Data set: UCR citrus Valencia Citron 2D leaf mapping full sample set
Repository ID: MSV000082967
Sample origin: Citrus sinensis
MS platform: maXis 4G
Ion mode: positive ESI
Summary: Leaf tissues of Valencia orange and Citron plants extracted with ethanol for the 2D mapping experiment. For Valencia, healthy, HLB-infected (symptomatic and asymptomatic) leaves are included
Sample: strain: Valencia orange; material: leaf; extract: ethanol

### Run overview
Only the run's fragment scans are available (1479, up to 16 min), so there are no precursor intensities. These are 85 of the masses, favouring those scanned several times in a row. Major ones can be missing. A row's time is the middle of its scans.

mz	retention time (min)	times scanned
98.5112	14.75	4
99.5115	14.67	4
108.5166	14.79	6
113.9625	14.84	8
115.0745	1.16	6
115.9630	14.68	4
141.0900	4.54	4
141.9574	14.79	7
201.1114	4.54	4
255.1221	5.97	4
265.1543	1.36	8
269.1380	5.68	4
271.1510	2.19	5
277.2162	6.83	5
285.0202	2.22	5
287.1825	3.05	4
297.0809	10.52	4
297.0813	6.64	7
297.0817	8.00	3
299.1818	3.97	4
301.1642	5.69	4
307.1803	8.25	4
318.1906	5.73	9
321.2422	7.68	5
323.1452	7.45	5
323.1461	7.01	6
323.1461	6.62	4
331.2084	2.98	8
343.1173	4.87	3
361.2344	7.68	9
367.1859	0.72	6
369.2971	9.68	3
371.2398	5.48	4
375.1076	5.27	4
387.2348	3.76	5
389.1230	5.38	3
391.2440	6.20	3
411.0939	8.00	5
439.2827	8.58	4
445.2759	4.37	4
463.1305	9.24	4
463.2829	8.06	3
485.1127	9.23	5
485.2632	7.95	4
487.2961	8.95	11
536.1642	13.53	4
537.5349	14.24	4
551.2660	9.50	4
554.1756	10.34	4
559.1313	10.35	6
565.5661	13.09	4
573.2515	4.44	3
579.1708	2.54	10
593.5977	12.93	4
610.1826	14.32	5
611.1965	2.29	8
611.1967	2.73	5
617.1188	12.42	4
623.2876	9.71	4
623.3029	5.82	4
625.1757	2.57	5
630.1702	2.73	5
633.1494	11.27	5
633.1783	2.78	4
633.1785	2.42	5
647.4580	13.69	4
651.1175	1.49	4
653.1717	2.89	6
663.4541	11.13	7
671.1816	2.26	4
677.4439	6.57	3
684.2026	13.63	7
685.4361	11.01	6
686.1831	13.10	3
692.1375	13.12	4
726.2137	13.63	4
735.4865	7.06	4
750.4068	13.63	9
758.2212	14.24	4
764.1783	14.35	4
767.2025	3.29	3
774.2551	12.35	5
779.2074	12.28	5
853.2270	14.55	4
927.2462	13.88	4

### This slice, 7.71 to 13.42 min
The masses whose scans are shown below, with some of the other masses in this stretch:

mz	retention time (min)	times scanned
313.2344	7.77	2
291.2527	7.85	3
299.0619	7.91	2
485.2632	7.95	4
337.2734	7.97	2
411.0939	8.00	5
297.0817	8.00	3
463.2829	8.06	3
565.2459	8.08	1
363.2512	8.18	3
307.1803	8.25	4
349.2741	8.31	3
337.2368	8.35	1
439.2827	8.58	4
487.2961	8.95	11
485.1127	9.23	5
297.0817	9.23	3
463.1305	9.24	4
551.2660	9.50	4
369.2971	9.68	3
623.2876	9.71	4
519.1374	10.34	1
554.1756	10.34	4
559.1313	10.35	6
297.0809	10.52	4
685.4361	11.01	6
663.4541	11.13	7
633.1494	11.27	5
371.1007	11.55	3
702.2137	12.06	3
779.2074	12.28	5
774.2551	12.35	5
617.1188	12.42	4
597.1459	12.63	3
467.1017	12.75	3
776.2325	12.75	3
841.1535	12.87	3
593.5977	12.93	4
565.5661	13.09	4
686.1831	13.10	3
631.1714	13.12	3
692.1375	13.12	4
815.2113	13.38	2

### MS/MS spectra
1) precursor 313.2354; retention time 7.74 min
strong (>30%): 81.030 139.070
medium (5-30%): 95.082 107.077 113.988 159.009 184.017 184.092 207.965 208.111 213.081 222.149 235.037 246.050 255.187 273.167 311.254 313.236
Ion formula probably C18H33O4+. This scan alone may not settle the call. Some main peaks are unassigned, so the spectrum may be mixed.

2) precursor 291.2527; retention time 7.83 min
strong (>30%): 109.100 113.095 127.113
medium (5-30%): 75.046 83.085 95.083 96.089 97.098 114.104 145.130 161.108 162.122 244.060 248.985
[M+H]+ of C16H34O4; a weak lead is Luperox 101, CC(C)(C)OOC(C)(C)CCC(C)(C)OOC(C)(C)C or something close to it. This scan alone may not settle the call.
Structure candidates for C16H34O4 [M+H]+, most likely first:
  0.29 Luperox 101, CC(C)(C)OOC(C)(C)CCC(C)(C)OOC(C)(C)C
  0.71 other
Peak formulas, by exact mass:
  83.085 = C6H11+
  109.100 = C8H13+
  113.095 = C7H13O+

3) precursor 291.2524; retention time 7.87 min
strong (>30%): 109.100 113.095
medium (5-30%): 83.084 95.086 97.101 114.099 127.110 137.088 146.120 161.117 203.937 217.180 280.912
Tentatively Luperox 101, CC(C)(C)OOC(C)(C)CCC(C)(C)OOC(C)(C)C (C16H34O4, [M+H]+).
Structure candidates for C16H34O4 [M+H]+, most likely first:
  0.63 Luperox 101, CC(C)(C)OOC(C)(C)CCC(C)(C)OOC(C)(C)C
  0.37 other
Peak formulas, by exact mass:
  83.084 = C6H11+
  95.086 = C7H11+
  97.101 = C7H13+
  109.100 = C8H13+
  113.095 = C7H13O+
  127.110 = C8H15O+
  161.117 = C8H17O3+
  217.180 = C12H25O3+ (C4H10O lost)

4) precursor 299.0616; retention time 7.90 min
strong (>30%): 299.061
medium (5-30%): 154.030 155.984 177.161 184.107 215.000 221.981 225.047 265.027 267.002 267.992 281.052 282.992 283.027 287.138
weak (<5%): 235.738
Ion formula probably C20H12OP+. May be an in-source fragment.

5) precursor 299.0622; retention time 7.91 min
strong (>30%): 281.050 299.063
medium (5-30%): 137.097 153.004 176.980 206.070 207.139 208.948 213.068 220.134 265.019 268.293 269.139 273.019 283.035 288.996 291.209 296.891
Mass differences fit H2O to 281.050, C6H10O4 to 153.004.

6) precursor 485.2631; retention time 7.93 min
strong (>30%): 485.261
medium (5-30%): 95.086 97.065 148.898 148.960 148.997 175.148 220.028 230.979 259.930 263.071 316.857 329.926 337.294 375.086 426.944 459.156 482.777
C23H43NaO7P+; most likely C23H43O7P as [M+Na]+. No structure assigned.

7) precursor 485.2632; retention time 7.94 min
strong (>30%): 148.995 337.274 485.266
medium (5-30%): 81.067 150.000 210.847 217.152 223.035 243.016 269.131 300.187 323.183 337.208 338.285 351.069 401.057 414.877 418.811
Ion formula probably C23H43NaO7P+.

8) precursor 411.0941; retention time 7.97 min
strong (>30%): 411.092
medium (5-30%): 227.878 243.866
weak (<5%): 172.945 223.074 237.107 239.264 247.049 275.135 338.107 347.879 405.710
Ion formula probably C22H16N2NaO5+. This scan alone may not settle the call.

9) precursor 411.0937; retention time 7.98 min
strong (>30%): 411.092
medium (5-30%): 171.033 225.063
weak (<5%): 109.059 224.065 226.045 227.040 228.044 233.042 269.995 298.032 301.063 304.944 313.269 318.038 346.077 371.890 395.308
Ion formula probably C22H16N2NaO5+. This scan alone may not settle the call.

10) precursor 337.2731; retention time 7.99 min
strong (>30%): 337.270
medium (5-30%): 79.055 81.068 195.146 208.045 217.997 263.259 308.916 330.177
Composition C21H37O3+; not identified further. This scan alone may not settle the call.

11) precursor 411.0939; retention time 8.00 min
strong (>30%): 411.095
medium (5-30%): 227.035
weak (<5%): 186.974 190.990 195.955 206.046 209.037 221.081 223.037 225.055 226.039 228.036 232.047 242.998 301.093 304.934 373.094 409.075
Ion formula probably C22H16N2NaO5+. This scan alone may not settle the call.
Peak formulas, by exact mass:
  225.055 = C14H9O3+
  227.035 = C13H7O4+
  411.095 = precursor

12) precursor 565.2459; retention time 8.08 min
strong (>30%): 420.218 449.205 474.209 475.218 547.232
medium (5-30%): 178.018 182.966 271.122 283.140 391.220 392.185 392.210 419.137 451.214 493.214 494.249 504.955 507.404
Mass differences fit H2O to 547.232.

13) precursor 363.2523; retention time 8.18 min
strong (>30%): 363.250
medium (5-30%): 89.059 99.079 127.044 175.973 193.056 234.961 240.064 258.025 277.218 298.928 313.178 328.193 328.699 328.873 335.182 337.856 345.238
Ion formula probably C22H35O4+.

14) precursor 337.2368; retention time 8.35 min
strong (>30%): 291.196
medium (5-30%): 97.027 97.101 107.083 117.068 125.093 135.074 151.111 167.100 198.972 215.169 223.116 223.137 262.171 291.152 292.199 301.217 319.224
Composition C20H33O4+; not identified further.
Structure candidates for C20H32O4 [M+H]+, most likely first:
  0.06 CCOC(=O)C(CCC(C)(C)C)CC(=O)C1OC2CC3CC2CC31
  0.94 other
Peak formulas, by exact mass:
  97.027 = C5H5O2+
  97.101 = C7H13+
  151.111 = C10H15O+
  291.196 = C18H27O3+ (C2H6O lost)
  301.217 = C20H29O2+ (2 H2O lost)
  319.224 = C20H31O3+ (H2O lost)

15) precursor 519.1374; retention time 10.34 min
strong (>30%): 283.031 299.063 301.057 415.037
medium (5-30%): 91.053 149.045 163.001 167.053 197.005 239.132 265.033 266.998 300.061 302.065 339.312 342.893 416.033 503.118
Reads as siloxane background ion. This scan alone may not settle the call.

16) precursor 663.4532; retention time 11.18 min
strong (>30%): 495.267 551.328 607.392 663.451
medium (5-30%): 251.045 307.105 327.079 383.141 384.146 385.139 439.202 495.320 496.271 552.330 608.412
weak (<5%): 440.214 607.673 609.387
[M+H]+ of C42H63O4P. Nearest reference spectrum Tris(2,4-di-tert-butylphenyl)phosphate, CC(C)(C)c1ccc(OP(=O)(Oc2ccc(C(C)(C)C)cc2C(C)(C)C)Oc2ccc(C(C)(C)C)cc2C(C)(C)C)c(C(C)(C)C)c1; the fit is partial, so an isomer is as likely. (Organic phosphoric acids and derivatives).
Peak formulas, by exact mass:
  383.141 = C22H24O4P+
  439.202 = C26H32O4P+
  495.267 = C30H40O4P+
  551.328 = C34H48O4P+
  607.392 = C38H56O4P+ (C4H8 lost)
  663.451 = precursor

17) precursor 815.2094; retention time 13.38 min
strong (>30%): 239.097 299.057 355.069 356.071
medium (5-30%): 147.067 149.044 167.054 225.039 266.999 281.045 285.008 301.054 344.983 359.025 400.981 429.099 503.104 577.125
Reads as siloxane background ion.

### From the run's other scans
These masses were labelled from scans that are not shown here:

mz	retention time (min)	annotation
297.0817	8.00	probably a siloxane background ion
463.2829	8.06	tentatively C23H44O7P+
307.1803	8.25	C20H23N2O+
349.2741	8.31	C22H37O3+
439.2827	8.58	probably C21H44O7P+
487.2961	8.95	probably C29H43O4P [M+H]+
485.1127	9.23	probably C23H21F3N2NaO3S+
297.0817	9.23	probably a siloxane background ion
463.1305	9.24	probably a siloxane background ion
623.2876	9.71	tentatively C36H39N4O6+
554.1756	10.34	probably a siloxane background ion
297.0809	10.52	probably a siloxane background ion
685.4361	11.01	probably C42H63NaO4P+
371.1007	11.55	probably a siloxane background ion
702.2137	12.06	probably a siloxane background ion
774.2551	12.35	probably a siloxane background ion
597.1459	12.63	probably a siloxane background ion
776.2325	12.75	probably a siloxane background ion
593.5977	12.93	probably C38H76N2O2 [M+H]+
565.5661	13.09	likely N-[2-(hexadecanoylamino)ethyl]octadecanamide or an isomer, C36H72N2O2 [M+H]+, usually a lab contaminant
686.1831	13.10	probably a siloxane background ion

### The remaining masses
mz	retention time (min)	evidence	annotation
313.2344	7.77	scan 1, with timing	tentatively C18H33O4+ (the spectrum may be mixed), though it may just be [M+Na]+ of the molecule that gives 291.2527 (tentatively Luperox 101 or an isomer), usually a lab contaminant
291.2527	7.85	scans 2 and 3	tentatively Luperox 101 or an isomer, C16H34O4 [M+H]+, usually a lab contaminant
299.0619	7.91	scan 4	tentatively C20H12OP+
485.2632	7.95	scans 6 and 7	probably C23H43O7P [M+Na]+
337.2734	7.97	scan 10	probably C21H37O3+
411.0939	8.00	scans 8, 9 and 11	tentatively C22H16N2NaO5+
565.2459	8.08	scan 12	unlabelled
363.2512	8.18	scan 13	tentatively C22H35O4+
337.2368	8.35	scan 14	C20H33O4+
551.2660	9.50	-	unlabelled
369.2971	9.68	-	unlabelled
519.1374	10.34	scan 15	probably a siloxane background ion
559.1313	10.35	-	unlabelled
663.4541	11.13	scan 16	tentatively Tris(2,4-di-tert-butylphenyl)phosphate or an isomer, C42H63O4P [M+H]+, usually a lab contaminant
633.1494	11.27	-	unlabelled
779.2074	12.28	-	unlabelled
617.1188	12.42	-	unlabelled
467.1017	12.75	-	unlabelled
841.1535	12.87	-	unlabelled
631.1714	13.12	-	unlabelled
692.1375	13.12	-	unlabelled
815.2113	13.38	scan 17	probably a siloxane background ion